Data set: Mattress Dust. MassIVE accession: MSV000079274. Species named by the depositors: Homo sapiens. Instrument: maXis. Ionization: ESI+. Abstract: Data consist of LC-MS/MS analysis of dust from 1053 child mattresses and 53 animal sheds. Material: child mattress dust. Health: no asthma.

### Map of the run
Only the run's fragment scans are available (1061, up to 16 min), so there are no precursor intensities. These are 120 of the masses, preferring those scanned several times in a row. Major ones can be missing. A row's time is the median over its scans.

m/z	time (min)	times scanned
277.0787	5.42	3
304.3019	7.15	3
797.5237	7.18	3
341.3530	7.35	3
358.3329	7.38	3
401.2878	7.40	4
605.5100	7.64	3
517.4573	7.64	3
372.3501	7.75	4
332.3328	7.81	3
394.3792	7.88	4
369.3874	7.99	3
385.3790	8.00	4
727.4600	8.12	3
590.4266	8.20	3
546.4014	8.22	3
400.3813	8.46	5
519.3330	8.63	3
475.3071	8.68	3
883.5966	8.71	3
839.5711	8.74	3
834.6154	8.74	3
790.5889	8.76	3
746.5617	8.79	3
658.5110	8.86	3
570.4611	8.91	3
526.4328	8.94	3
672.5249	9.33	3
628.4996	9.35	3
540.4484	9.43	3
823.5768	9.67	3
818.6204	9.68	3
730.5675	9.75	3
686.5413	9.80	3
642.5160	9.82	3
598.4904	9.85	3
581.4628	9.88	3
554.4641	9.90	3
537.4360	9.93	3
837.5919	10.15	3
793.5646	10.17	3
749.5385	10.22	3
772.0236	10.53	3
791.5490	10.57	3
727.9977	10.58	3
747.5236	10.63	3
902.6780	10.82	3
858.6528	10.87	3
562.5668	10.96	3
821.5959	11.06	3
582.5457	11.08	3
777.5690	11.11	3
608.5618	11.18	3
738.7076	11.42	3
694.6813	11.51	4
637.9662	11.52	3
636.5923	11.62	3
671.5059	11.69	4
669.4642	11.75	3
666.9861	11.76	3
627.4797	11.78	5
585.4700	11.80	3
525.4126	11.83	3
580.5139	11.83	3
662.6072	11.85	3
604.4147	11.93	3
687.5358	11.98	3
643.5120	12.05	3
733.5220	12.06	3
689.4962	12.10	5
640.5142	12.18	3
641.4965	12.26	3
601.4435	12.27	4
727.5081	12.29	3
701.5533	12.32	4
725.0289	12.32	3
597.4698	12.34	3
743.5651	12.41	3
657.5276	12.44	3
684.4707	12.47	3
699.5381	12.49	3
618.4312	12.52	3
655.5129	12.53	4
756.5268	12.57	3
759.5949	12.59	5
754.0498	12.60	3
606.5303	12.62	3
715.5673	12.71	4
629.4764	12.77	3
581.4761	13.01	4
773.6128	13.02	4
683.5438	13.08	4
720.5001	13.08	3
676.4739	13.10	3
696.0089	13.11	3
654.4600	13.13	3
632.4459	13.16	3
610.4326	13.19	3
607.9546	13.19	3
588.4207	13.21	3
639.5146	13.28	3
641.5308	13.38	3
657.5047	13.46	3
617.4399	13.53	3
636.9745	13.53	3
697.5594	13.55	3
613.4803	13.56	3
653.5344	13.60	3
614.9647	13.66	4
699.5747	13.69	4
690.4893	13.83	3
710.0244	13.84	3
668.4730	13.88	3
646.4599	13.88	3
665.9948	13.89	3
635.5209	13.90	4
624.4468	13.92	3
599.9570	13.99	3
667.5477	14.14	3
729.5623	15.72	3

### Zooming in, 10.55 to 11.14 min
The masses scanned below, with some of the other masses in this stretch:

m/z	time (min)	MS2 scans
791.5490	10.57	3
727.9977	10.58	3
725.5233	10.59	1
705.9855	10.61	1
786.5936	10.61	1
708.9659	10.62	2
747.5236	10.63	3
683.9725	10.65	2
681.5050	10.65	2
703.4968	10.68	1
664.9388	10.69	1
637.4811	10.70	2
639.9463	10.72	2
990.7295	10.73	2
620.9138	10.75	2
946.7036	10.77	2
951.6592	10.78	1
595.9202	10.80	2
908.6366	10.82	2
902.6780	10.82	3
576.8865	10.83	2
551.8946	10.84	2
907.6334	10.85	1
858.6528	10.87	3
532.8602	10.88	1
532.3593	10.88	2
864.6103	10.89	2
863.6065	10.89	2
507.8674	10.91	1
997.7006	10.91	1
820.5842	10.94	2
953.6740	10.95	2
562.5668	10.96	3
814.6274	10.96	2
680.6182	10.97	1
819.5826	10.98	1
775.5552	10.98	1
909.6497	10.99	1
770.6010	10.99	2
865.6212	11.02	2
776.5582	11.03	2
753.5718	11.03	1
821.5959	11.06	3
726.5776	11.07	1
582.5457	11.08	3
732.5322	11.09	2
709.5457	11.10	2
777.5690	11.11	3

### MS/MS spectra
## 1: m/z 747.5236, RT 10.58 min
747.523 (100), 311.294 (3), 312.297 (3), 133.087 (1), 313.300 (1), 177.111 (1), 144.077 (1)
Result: Best ion formula, uncertain: C38H76NaO12+.
Candidates for C38H76O12 [M+Na]+, with the chance of each: 41% CCCCCCCCCCCCCCCCCC(=O)OCCOCCOCCOCCOCCOCCOCCOCCOCCOCCO; 59% not listed
Assigned peaks: 747.523: C38H76NaO12+ precursor; 311.294: C20H39O2+; 177.111: C8H17O4+; 133.087: C6H13O3+

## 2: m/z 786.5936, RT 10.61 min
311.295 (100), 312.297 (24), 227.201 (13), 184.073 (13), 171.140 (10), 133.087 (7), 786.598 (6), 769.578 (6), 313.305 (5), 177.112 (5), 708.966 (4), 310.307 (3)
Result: Tentatively CCCCCCCCCCCCCCCCCC(=O)OCCOCCOCCOCCOCCOCCOCCOCCOCCOCCOCCO or a related isomer (C40H80O13, [M+NH4]+).
Assigned peaks: 786.598: C40H84NO13+ precursor; 311.295: C20H39O2+; 227.201: C14H27O2+; 177.112: C8H17O4+; 171.140: C10H19O2+; 133.087: C6H13O3+

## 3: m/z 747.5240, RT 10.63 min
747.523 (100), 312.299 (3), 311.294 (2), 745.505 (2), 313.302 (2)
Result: Best ion formula, uncertain: C38H76NaO12+.
Candidates for C38H76O12 [M+Na]+, with the chance of each: 41% CCCCCCCCCCCCCCCCCC(=O)OCCOCCOCCOCCOCCOCCOCCOCCOCCOCCO; 59% not listed
Assigned peaks: 747.523: C38H76NaO12+ precursor; 311.294: C20H39O2+

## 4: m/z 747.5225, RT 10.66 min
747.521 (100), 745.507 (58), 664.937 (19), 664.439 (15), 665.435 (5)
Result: Best ion formula, uncertain: C38H76NaO12+. A better scan would help confirm this.

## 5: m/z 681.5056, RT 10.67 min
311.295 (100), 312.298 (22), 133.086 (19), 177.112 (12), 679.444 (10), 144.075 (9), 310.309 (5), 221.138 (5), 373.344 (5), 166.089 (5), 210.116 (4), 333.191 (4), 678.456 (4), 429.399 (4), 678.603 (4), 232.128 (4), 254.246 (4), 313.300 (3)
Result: Best ion formula, uncertain: C36H73O11+. Another ion of the same compound would help confirm this.
Assigned peaks: 373.344: C26H45O+; 333.191: C16H29O7+; 311.295: C20H39O2+; 221.138: C10H21O5+; 177.112: C8H17O4+; 133.086: C6H13O3+

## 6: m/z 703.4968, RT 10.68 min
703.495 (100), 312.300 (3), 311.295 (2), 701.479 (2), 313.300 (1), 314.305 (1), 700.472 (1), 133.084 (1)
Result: Best ion formula, uncertain: C36H72NaO11+.
Candidates for C36H72O11 [M+Na]+, with the chance of each: 48% CCCCCCCCCCCCCCCCCC(=O)OCCOCCOCCOCCOCCOCCOCCOCCOCCO; 52% not listed
Assigned peaks: 703.495: C36H72NaO11+ precursor; 311.295: C20H39O2+; 133.084: C6H13O3+

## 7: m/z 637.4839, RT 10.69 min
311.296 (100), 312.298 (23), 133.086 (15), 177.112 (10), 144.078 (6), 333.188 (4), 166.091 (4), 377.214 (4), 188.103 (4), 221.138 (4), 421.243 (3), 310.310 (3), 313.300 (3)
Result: Tentatively CCCCCCCCCCCCCCCCCC(=O)OCCOCCOCCOCCOCCOCCOCCOCCO or a related isomer (C34H68O10, [M+H]+). Class: Fatty Acyls.
Assigned peaks: 311.296: C20H39O2+

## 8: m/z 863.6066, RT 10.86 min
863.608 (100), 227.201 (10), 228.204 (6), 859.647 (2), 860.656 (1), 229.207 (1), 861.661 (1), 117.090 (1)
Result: Tentatively CCCCCCCCCCCC(=O)OCCOCCOCCOCCOCCOCCOCCOCCOCCOCCOCCOCCOCCCCCCCC or a related isomer (C44H88O14, [M+Na]+). Another ion of the same compound would help confirm this.
Assigned peaks: 863.608: C44H88NaO14+ precursor; 227.201: C14H27O2+; 117.090: C6H13O2+

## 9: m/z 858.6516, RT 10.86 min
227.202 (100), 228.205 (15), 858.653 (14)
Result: Appears at about the same time as scan 8, and together they fit one molecule, C44H88O14, as [M+Na]+ there and [M+NH4]+ here. Tentatively CCCCCCCCCCCC(=O)OCCOCCOCCOCCOCCOCCOCCOCCOCCOCCOCCOCCOCCCCCCCC or a related isomer (C44H88O14, [M+NH4]+). Class: Fatty Acyls.
Assigned peaks: 858.653: C44H92NO14+ precursor; 227.202: C14H27O2+

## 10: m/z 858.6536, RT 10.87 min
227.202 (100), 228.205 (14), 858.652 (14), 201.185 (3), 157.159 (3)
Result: Appears at about the same time as scan 8, and the two masses fit one molecule, C44H88O14, as [M+Na]+ there and [M+NH4]+ here. Tentatively CCCCCCCCCCCC(=O)OCCOCCOCCOCCOCCOCCOCCOCCOCCOCCOCCOCCOCCCCCCCC or a related isomer (C44H88O14, [M+NH4]+). Class: Fatty Acyls.
Assigned peaks: 858.652: C44H92NO14+ precursor; 227.202: C14H27O2+

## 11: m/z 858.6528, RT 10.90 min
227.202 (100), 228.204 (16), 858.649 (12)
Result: Appears at about the same time as scan 8, and the two masses fit one molecule, C44H88O14, as [M+Na]+ there and [M+NH4]+ here. Tentatively CCCCCCCCCCCC(=O)OCCOCCOCCOCCOCCOCCOCCOCCOCCOCCOCCOCCOCCCCCCCC or a related isomer (C44H88O14, [M+NH4]+). Class: Fatty Acyls.
Assigned peaks: 858.649: C44H92NO14+ precursor; 227.202: C14H27O2+

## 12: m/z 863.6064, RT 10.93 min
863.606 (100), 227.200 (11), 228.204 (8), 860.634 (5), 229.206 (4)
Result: Ion formula C44H88NaO14+; adduct and structure open. Another ion of the same compound would help confirm this.

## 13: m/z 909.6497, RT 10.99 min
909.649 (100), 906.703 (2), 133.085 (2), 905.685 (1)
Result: Best ion formula, uncertain: C46H94NaO15+. Another ion of the same compound would help confirm this.

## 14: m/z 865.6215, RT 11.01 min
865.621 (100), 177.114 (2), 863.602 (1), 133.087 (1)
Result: Likely formula C44H90O14 ([M+Na]+, ion C44H90NaO14+). Another ion of the same compound would help confirm this.
Assigned peaks: 865.621: C44H90NaO14+ precursor; 177.114: C8H17O4+; 133.087: C6H13O3+

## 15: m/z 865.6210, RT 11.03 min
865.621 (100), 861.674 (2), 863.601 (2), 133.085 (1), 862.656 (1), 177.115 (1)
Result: Best ion formula, uncertain: C44H90NaO14+. Another ion of the same compound would help confirm this.

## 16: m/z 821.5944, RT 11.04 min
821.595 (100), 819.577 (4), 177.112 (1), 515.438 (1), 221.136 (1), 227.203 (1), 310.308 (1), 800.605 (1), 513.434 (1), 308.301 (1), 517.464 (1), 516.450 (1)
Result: Best ion formula, uncertain: C42H86NaO13+. Another ion of the same compound would help confirm this.

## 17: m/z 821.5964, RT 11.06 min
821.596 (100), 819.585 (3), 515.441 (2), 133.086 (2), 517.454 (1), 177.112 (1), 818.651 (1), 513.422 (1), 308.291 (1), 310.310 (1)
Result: Ion formula C42H86NaO13+; adduct and structure open. Another ion of the same compound would help confirm this.

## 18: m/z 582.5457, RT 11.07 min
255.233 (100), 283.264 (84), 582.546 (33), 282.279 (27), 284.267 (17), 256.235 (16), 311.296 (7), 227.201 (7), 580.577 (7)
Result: Best ion formula, uncertain: C36H72NO4+. Class: Fatty Acyls.
Assigned peaks: 582.546: C36H72NO4+ precursor; 311.296: C20H39O2+; 283.264: C18H35O2+; 282.279: C18H36NO+; 255.233: C16H31O2+; 227.201: C14H27O2+

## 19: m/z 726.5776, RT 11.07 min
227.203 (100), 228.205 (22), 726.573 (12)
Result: Ion formula C38H80NO11+; adduct and structure open. Much of the strong signal is not assigned to this ion.

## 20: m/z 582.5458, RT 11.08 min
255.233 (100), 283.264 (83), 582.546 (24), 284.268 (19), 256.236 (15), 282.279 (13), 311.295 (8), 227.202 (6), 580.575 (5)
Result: Best ion formula, uncertain: C36H72NO4+. Class: Fatty Acyls.
Assigned peaks: 582.546: C36H72NO4+ precursor; 311.295: C20H39O2+; 283.264: C18H35O2+; 282.279: C18H36NO+; 255.233: C16H31O2+; 227.202: C14H27O2+

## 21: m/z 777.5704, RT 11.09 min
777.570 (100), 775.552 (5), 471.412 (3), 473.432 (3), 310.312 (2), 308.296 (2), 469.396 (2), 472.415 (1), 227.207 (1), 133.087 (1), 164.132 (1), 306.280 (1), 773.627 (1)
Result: Ion formula C40H82NaO12+; adduct and structure open. Another ion of the same compound would help confirm this.

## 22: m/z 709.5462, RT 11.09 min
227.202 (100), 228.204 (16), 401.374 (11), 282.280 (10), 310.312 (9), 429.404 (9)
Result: Best ion formula, uncertain: C38H77O11+. Another ion of the same compound would help confirm this.
Assigned peaks: 227.202: C14H27O2+

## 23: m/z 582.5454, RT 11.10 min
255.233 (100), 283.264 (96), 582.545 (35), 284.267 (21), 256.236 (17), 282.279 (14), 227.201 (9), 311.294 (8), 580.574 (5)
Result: Best ion formula, uncertain: C36H72NO4+. Class: Fatty Acyls.
Assigned peaks: 582.545: C36H72NO4+ precursor; 311.294: C20H39O2+; 283.264: C18H35O2+; 282.279: C18H36NO+; 255.233: C16H31O2+; 227.201: C14H27O2+

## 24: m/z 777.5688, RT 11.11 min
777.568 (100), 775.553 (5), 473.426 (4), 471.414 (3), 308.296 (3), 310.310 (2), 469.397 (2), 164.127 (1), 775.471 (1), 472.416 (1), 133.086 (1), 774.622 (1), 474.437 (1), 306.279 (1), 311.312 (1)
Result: Ion formula C40H82NaO12+; adduct and structure open. Another ion of the same compound would help confirm this.

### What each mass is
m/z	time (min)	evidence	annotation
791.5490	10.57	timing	probably [M+Na]+ of the molecule that gives 786.5936 (C40H80O13), usually a lab contaminant
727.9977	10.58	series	likely an ethoxylated polymer, one of a series 44.026 Da apart in neutral mass
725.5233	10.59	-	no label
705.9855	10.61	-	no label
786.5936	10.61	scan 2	tentatively CCCCCCCCCCCCCCCCCC(=O)OCCOCCOCCOCCOCCOCCOCCOCCOCCOCCOCCO or an isomer, C40H80O13 [M+NH4]+, usually a lab contaminant
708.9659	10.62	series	likely an ethoxylated polymer, one of a series 44.026 Da apart in neutral mass
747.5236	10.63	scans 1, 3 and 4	tentatively C38H76NaO12+
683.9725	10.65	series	likely an ethoxylated polymer, one of a series 44.026 Da apart in neutral mass
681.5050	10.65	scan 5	tentatively C36H73O11+
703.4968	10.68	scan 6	tentatively C36H72NaO11+
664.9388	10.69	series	likely an ethoxylated polymer, one of a series 44.026 Da apart in neutral mass
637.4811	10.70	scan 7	tentatively CCCCCCCCCCCCCCCCCC(=O)OCCOCCOCCOCCOCCOCCOCCOCCO or an isomer, C34H68O10 [M+H]+, usually a lab contaminant
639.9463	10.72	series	likely an ethoxylated polymer, one of a series 44.026 Da apart in neutral mass
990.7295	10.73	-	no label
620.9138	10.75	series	likely an ethoxylated polymer, one of a series 44.026 Da apart in neutral mass
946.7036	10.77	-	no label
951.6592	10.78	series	likely an ethoxylated polymer, one of a series 44.026 Da apart in neutral mass
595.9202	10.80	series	likely an ethoxylated polymer, one of a series 44.026 Da apart in neutral mass
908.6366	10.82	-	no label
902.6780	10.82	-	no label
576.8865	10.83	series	likely an ethoxylated polymer, one of a series 44.026 Da apart in neutral mass
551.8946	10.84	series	likely an ethoxylated polymer, one of a series 44.026 Da apart in neutral mass
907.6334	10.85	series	likely an ethoxylated polymer, one of a series 44.026 Da apart in neutral mass
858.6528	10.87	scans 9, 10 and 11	tentatively CCCCCCCCCCCC(=O)OCCOCCOCCOCCOCCOCCOCCOCCOCCOCCOCCOCCOCCCCCCCC or an isomer, C44H88O14 [M+NH4]+, usually a lab contaminant
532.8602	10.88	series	likely an ethoxylated polymer, one of a series 44.026 Da apart in neutral mass
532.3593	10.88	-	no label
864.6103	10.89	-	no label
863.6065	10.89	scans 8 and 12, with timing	probably [M+Na]+ of the molecule that gives 858.6528 (C44H88O14), usually a lab contaminant
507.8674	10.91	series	likely an ethoxylated polymer, one of a series 44.026 Da apart in neutral mass
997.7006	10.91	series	likely an ethoxylated polymer, one of a series 44.026 Da apart in neutral mass
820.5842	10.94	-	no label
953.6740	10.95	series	likely an ethoxylated polymer, one of a series 44.026 Da apart in neutral mass
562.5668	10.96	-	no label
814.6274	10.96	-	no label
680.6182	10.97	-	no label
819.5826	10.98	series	likely an ethoxylated polymer, one of a series 44.026 Da apart in neutral mass
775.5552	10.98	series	likely an ethoxylated polymer, one of a series 44.026 Da apart in neutral mass
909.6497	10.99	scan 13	tentatively C46H94NaO15+, in a PEG-type series, so probably a contaminant
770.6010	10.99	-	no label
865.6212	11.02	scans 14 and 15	probably C44H90O14 [M+Na]+, in a PEG-type series, so probably a contaminant
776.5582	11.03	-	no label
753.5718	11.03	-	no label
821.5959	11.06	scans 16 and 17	tentatively C42H86NaO13+, in a PEG-type series, so probably a contaminant
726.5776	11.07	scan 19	probably C38H80NO11+ (the spectrum may be mixed)
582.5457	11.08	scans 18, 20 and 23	tentatively C36H72NO4+
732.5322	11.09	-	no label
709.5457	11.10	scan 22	tentatively C38H77O11+
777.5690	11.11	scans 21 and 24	probably C40H82NaO12+, in a PEG-type series, so probably a contaminant

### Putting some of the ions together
- At 10.61 min, 2 masses probably come from one molecule, tentatively CCCCCCCCCCCCCCCCCC(=O)OCCOCCOCCOCCOCCOCCOCCOCCOCCOCCOCCO or an isomer (C40H80O13), usually a lab contaminant: 786.5936 [M+NH4]+ and 791.5490 [M+Na]+.
- At 10.87 min, 2 masses probably come from one molecule, tentatively CCCCCCCCCCCC(=O)OCCOCCOCCOCCOCCOCCOCCOCCOCCOCCOCCOCCOCCCCCCCC or an isomer (C44H88O14), usually a lab contaminant: 858.6528 [M+NH4]+ and 863.6065 [M+Na]+.